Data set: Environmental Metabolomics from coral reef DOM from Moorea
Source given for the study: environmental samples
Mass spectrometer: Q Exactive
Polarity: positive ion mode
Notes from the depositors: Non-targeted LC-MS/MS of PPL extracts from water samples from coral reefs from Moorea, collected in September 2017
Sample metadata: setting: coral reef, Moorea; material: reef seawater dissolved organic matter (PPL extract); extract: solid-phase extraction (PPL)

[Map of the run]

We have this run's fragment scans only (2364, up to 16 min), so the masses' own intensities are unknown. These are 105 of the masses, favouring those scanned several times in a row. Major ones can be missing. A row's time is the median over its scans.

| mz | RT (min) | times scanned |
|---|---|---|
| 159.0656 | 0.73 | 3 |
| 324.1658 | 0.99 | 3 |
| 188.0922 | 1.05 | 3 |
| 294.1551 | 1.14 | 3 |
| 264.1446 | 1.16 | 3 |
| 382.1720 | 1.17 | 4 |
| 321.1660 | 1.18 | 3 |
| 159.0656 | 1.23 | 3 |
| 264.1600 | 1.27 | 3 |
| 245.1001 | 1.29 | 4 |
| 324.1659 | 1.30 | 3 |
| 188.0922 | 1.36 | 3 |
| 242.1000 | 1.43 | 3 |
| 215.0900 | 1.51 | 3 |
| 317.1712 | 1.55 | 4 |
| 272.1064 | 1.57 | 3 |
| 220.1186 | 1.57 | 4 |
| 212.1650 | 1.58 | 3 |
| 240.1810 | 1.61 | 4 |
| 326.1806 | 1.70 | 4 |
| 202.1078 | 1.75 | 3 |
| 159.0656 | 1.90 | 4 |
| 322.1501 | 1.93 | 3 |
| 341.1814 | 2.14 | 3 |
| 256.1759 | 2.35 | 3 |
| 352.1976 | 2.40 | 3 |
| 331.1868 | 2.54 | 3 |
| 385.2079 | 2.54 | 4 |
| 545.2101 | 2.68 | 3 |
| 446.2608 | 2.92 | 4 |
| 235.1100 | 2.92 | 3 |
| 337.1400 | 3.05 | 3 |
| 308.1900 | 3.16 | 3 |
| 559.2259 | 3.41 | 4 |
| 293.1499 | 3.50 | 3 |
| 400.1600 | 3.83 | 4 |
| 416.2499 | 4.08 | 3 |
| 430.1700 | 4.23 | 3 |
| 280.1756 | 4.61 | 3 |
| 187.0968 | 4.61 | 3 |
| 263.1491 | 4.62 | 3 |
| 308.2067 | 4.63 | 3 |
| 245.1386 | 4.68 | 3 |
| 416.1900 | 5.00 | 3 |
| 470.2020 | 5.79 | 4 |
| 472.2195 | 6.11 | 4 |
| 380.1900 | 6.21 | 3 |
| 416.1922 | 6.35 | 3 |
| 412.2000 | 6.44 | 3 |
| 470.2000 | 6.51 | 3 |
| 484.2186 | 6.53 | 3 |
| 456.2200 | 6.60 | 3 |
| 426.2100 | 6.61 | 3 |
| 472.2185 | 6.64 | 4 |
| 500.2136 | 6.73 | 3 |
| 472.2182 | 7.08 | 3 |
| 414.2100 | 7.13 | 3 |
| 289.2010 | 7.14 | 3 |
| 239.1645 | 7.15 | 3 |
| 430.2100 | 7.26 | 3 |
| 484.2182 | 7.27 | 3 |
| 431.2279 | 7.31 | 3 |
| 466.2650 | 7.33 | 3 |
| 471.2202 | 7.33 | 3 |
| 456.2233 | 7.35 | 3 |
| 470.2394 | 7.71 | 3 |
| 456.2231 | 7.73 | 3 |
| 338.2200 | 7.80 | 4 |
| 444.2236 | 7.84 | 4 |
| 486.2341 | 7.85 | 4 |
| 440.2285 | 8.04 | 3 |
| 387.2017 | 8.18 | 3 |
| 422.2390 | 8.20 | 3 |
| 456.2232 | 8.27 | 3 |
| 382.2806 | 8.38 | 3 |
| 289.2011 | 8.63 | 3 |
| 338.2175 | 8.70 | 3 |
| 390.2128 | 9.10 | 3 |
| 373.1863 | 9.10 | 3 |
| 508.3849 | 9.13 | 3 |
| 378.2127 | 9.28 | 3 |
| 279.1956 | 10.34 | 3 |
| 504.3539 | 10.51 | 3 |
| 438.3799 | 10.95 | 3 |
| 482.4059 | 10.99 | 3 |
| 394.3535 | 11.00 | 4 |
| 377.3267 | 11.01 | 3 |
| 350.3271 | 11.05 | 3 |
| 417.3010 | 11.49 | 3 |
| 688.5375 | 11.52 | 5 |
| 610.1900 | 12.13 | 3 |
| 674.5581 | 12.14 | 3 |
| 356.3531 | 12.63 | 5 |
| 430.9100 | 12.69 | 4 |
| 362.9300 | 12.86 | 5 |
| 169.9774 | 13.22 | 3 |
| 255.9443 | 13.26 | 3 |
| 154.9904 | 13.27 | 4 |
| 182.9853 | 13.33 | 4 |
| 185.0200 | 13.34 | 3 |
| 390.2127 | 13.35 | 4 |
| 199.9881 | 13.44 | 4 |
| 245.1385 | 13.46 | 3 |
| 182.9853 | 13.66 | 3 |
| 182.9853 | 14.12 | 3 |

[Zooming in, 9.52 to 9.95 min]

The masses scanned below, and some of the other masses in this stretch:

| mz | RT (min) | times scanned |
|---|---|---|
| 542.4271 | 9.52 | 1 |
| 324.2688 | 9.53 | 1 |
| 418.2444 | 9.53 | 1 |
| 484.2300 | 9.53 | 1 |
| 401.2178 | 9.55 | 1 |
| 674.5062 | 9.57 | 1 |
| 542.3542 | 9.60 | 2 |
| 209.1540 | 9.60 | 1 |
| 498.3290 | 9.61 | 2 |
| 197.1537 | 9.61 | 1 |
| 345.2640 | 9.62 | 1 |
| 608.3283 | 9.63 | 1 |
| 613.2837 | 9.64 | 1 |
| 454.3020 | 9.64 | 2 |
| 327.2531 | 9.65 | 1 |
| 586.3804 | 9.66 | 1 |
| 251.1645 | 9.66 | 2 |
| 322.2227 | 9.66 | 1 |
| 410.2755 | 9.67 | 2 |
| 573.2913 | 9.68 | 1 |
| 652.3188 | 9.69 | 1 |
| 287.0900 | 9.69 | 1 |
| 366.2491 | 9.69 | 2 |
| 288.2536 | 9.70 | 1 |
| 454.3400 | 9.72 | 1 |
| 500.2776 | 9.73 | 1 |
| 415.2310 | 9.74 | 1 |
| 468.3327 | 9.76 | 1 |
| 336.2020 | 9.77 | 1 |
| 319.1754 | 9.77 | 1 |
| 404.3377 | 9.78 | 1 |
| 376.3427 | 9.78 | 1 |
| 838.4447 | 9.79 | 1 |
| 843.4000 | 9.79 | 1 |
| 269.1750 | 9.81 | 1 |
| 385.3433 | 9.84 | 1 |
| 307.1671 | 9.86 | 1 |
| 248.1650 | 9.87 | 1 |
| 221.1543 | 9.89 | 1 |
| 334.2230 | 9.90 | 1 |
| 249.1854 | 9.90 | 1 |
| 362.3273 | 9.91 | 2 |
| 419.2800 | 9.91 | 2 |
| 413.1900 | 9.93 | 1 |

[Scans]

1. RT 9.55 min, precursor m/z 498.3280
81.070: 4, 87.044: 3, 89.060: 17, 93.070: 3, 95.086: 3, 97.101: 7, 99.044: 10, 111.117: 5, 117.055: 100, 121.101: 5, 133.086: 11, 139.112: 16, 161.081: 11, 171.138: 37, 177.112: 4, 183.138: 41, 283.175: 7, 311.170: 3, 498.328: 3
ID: Assigned product ions: 183.138 C11H19O2+, 171.138 C10H19O2+, 117.055 C5H9O3+. C23H48NO10+; most likely C23H44O10 as [M+NH4]+. No structure assigned.

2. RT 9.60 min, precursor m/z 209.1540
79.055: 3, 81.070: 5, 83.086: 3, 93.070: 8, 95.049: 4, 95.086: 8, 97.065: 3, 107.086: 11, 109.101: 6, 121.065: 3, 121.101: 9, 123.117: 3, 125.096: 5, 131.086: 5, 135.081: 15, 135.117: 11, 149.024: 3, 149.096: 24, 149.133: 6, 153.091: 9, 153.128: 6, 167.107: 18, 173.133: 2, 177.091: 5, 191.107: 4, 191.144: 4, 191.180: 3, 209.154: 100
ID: Assigned product ions: 167.107 C10H15O2+, 149.096 C10H13O+, 135.081 C9H11O+. The ion is C13H21O2+.

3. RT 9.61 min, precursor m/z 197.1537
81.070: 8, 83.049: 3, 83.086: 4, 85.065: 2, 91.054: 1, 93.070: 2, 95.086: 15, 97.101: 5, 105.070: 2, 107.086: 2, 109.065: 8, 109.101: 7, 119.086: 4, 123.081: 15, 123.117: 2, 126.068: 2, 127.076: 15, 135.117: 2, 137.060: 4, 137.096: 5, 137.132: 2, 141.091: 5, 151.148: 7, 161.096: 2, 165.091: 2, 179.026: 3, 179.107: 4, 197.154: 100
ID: Fragments: 127.076 C7H11O2+, 123.081 C8H11O+, 109.101 C8H13+, 109.065 C7H9O+, 95.086 C7H11+, 81.070 C6H9+. The ion is C12H21O2+.

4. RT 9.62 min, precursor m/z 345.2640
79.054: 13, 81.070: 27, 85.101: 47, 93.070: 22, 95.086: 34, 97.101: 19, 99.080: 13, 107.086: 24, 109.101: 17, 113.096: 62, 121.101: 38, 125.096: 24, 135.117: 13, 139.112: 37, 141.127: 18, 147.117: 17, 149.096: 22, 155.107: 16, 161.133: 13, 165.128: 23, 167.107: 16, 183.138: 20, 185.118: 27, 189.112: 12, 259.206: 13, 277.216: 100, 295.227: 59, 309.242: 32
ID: Neutral losses: 2 H2O to 309.242. Assigned product ions: 295.227 C18H31O3+, 277.216 C18H29O2+, 113.096 C7H13O+, 85.101 C6H13+. Tentatively the lipid FA 18:1;O3 methyl ester (C19H36O5, [M+H]+).

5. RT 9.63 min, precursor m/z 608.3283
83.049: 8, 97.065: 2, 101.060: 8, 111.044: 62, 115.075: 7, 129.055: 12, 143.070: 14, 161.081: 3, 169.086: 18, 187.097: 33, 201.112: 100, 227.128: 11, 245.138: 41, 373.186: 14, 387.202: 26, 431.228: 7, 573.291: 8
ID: Assigned product ions: 245.138 C12H21O5+, 201.112 C10H17O4+, 187.097 C9H15O4+, 111.044 C6H7O2+. C28H50NO13+; most likely C28H46O13 as [M+NH4]+. No structure assigned.

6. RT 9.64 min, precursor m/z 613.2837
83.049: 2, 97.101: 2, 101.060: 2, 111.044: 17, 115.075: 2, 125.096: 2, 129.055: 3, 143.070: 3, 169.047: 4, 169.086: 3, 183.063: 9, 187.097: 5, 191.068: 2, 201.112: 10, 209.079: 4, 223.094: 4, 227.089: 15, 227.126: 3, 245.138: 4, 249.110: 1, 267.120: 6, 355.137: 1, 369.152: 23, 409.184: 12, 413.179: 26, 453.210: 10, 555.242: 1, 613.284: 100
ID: Comes out with scan 5, and the two masses fit one molecule, C28H46O13, as [M+NH4]+ there and [M+Na]+ here. The ion is then C28H46NaO13+.

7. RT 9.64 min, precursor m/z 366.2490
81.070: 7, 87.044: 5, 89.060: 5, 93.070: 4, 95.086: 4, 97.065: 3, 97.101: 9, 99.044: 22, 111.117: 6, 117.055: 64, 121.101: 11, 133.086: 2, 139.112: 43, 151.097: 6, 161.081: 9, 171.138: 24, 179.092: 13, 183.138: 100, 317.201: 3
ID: Fragments: 183.138 C11H19O2+, 179.092 C7H15O5+, 171.138 C10H19O2+, 139.112 C9H15O+, 117.055 C5H9O3+, 99.044 C5H7O2+. C17H36NO7+; most likely C17H32O7 as [M+NH4]+. No structure assigned. Class: Carboxylic acids and derivatives.

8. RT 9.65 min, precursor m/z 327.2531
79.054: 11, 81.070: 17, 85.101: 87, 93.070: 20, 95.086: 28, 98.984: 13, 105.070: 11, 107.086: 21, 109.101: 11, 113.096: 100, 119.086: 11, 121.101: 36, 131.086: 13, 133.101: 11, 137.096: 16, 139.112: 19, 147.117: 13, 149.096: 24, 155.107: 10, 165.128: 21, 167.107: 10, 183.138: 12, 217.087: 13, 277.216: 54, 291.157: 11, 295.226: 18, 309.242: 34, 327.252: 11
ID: Elutes with scan 4, and together they fit one molecule, C19H36O5, as [M+H]+ there and [M+H-H2O]+ here. The ion is then C19H35O4+.

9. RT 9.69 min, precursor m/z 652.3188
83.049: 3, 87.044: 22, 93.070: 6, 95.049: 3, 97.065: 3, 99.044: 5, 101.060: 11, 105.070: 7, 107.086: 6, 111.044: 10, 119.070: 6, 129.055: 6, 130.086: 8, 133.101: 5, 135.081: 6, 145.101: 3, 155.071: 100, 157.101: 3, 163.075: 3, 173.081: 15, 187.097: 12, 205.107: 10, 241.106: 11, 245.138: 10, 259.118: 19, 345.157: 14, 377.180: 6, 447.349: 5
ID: C29H50NO15+; most likely C29H46O15 as [M+NH4]+. No structure assigned.

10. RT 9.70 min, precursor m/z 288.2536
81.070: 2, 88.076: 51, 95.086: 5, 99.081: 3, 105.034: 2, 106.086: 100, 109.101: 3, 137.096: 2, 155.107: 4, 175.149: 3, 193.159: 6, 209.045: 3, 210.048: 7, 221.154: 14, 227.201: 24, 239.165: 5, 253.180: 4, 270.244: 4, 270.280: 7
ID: Assigned ions: 227.201 C14H27O2+, 106.086 C4H12NO2+, 95.086 C7H11+, 88.076 C4H10NO+. C16H33NO3, [M+H]+: Lauryl diethanolamide or an isomer (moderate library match). CCCCCCCCCCCC(=O)N(CCO)CCO Branching and double-bond position are not determined by this spectrum.

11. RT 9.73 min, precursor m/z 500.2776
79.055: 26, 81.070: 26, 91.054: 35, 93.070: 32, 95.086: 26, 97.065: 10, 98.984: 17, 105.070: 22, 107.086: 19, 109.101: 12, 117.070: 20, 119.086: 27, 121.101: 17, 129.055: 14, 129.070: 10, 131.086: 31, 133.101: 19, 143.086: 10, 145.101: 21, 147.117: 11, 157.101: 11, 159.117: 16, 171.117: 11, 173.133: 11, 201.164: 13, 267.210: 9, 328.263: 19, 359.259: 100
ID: Fragments: 359.259 C23H35O3+, 93.070 C7H9+, 91.054 C7H7+. Fragments are those of a lysophosphatidylethanolamine. Mass fits LPE 20:5, C25H42NO7P, as [M+H]+.

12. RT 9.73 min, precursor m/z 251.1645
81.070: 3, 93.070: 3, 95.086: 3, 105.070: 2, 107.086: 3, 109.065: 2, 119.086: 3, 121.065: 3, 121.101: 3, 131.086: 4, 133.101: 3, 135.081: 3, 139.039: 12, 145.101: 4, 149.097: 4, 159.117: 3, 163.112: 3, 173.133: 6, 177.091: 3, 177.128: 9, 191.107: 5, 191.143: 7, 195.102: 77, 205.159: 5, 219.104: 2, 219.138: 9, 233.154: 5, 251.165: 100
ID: Peaks explained: 219.138 C14H19O2+, 195.102 C11H15O3+, 177.128 C12H17O+, 139.039 C7H7O3+. The ion is C15H23O3+.

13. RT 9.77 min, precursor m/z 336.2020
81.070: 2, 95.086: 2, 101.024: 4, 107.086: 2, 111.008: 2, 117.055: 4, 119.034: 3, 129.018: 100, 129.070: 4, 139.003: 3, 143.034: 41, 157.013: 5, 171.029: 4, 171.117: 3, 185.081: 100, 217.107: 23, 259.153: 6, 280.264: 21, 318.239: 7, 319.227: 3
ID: Fragments: 217.107 C10H17O5+, 157.013 C6H5O5+, 143.034 C6H7O4+, 129.018 C5H5O4+, 117.055 C5H9O3+, 101.024 C4H5O3+. C15H30NO7+; most likely C15H26O7 as [M+NH4]+. No structure assigned.
Ranked candidates for C15H26O7 [M+NH4]+:
  CCCCOC(=O)CC(O)(CC(=O)OCCCC)C(=O)OC (in silico) (8%)
  CCCCOC(=O)CC(O)(CC(=O)OC)C(=O)OCCCC (in silico) (4%)
  not listed (88%)

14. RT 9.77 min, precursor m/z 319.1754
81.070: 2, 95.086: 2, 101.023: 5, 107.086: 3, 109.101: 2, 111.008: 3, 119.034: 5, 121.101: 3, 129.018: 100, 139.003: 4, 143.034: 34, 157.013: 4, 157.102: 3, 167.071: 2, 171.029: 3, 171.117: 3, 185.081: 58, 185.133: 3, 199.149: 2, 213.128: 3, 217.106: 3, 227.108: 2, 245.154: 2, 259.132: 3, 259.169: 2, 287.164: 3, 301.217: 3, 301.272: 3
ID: Comes out with scan 13, and together they fit one molecule, C15H26O7, as [M+NH4]+ there and [M+H]+ here. That would make the ion C15H27O7+.
Ranked candidates for C15H26O7 [M+H]+:
  CCCCOC(=O)CC(O)(CC(=O)OCCCC)C(=O)OC (in silico) (12%)
  CCCCOC(=O)CC(O)(CC(=O)OC)C(=O)OCCCC (in silico) (7%)
  CCCCOC(CC(=O)OC)(CC(=O)OCCC)C(=O)OC (3%)
  not listed (78%)

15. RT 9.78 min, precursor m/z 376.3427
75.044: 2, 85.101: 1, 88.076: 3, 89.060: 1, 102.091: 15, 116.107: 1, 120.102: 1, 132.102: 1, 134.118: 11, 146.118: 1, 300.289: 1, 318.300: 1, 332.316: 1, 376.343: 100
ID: Assigned product ions: 332.316 C19H42NO3+, 134.118 C6H16NO2+, 102.091 C5H12NO+, 88.076 C4H10NO+, 85.101 C6H13+, 75.044 C3H7O2+. The ion is C21H46NO4+.

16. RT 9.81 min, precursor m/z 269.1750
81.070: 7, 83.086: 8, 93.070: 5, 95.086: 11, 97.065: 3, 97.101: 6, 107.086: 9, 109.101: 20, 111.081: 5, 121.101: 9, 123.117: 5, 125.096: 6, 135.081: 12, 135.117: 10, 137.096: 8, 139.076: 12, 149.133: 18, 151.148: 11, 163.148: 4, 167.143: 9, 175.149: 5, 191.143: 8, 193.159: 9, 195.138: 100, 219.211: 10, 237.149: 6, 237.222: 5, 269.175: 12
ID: Assigned product ions: 195.138 C12H19O2+, 109.101 C8H13+. C15H25O4+; most likely C15H24O4 as [M+H]+. No structure assigned.

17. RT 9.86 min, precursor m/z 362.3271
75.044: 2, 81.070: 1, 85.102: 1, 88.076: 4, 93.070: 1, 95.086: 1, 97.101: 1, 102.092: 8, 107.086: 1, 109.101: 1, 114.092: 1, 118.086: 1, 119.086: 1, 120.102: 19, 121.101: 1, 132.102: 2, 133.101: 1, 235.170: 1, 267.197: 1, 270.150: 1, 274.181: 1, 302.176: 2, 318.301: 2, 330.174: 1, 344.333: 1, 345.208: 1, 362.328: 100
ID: C20H44NO4+; most likely C20H44NO4 as [M]+. No structure assigned. Class: Organonitrogen compounds.

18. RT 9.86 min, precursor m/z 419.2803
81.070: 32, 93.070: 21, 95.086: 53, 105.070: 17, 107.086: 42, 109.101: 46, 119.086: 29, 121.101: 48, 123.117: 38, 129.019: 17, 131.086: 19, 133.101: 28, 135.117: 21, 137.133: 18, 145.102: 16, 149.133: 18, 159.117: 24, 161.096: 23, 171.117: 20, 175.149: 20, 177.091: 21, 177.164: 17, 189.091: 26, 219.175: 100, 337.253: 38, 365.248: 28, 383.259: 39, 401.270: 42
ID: Assigned ions: 219.175 C15H23O+, 121.101 C9H13+, 95.086 C7H11+. The ion is C25H39O5+.

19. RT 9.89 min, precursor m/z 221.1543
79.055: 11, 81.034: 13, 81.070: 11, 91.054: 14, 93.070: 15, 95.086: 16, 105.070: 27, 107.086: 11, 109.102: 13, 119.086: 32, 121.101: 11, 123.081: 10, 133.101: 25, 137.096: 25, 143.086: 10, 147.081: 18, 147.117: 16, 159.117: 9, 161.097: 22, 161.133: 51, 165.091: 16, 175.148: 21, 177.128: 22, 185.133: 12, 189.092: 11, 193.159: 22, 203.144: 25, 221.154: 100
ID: Fragments: 161.133 C12H17+, 137.096 C9H13O+, 119.086 C9H11+, 105.070 C8H9+. The ion is C14H21O2+.

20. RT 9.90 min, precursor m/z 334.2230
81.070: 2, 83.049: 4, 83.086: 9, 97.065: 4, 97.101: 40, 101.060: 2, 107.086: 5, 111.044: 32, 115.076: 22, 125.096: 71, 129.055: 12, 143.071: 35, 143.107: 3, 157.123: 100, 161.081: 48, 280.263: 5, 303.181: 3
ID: Assigned ions: 161.081 C7H13O4+, 157.123 C9H17O2+, 143.071 C7H11O3+, 125.096 C8H13O+, 111.044 C6H7O2+, 97.101 C7H13+. C16H32NO6+; most likely C16H28O6 as [M+NH4]+. No structure assigned.

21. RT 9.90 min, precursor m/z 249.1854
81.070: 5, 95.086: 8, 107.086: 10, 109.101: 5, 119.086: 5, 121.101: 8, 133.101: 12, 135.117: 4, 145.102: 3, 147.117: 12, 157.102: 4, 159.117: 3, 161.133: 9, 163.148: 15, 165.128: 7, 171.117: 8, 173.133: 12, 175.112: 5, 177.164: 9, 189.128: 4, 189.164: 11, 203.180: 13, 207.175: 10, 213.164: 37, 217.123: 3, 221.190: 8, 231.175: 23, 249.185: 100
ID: Assigned ions: 231.175 C16H23O+, 213.164 C16H21+, 203.180 C15H23+, 163.148 C12H19+, 147.117 C11H15+, 133.101 C10H13+. The ion is C16H25O2+.

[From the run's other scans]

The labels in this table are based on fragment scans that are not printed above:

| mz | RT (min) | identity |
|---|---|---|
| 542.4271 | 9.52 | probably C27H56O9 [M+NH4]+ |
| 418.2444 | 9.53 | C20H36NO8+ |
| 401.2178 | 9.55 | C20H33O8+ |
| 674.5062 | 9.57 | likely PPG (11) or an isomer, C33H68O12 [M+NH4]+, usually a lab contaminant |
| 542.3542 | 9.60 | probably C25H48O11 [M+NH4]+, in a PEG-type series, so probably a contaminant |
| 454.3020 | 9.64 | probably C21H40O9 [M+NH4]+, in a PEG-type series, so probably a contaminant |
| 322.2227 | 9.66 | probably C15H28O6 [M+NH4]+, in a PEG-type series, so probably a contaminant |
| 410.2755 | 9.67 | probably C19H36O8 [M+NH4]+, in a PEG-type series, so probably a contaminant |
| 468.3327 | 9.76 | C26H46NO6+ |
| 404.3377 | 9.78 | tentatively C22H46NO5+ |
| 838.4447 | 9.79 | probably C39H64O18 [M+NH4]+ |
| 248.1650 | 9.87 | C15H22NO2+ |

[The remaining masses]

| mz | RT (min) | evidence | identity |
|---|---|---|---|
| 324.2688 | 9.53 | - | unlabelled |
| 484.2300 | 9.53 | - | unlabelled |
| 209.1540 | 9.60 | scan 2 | C13H21O2+ |
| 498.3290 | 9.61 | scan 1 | probably C23H44O10 [M+NH4]+, in a PEG-type series, so probably a contaminant |
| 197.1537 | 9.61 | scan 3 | C12H21O2+ |
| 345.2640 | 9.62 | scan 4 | tentatively FA 18:1;O3 methyl ester, C19H36O5 [M+H]+ |
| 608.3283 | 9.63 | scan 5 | probably C28H46O13 [M+NH4]+ |
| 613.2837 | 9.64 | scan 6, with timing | probably [M+Na]+ of the molecule that gives 608.3283 (C28H46O13) |
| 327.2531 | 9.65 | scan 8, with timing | probably [M+H-H2O]+ of the molecule that gives 345.2640 (tentatively FA 18:1;O3 methyl ester) |
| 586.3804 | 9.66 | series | likely a PEG-type polymer or detergent, in a series 44.026 Da apart in neutral mass |
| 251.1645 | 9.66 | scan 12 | C15H23O3+ |
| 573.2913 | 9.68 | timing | probably [M+H-H2O]+ of the molecule that gives 608.3283 (C28H46O13) |
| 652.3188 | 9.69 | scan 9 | probably C29H46O15 [M+NH4]+ |
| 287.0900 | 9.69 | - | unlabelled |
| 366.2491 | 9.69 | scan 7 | probably C17H32O7 [M+NH4]+, in a PEG-type series, so probably a contaminant |
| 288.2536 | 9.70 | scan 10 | tentatively Lauryl diethanolamide or an isomer, C16H33NO3 [M+H]+, usually a lab contaminant |
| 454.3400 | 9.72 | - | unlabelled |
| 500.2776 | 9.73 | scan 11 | LPE 20:5, C25H42NO7P [M+H]+ |
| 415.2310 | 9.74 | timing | probably [M+Na]+ of the molecule that gives 410.2755 (C19H36O8), in a PEG-type series, so probably a contaminant |
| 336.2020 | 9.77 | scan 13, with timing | probably [M+NH4]+ of the molecule that gives 319.1754 (C15H26O7) |
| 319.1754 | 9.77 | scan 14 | probably C15H26O7 [M+H]+ |
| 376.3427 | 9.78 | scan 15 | C21H46NO4+ |
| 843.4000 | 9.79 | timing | probably [M+Na]+ of the molecule that gives 838.4447 (C39H64O18) |
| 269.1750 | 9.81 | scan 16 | probably C15H24O4 [M+H]+ |
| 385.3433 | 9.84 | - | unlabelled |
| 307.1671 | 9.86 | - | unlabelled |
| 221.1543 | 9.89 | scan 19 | C14H21O2+ |
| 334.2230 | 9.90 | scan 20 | probably C16H28O6 [M+NH4]+ |
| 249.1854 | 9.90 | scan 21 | C16H25O2+ |
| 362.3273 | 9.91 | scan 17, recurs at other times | probably C20H44NO4 [M]+ (perhaps background, or a peak's tail) |
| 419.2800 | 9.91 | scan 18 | C25H39O5+ |
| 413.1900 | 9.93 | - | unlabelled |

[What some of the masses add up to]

- At 9.62 min, 2 masses probably come from one molecule, tentatively FA 18:1;O3 methyl ester (C19H36O5): 345.2640 [M+H]+ and 327.2531 [M+H-H2O]+.
- At 9.63 min, 3 masses probably come from one molecule, C28H46O13: 608.3283 [M+NH4]+, 613.2837 [M+Na]+ and 573.2913 [M+H-H2O]+.
- At 9.67 min, 2 masses probably come from one molecule, C19H36O8, in a PEG-type series, so probably a contaminant: 410.2755 [M+NH4]+ and 415.2310 [M+Na]+.
- At 9.77 min, 2 masses probably come from one molecule, C15H26O7: 319.1754 [M+H]+ and 336.2020 [M+NH4]+.
- At 9.79 min, 2 masses probably come from one molecule, C39H64O18: 838.4447 [M+NH4]+ and 843.4000 [M+Na]+.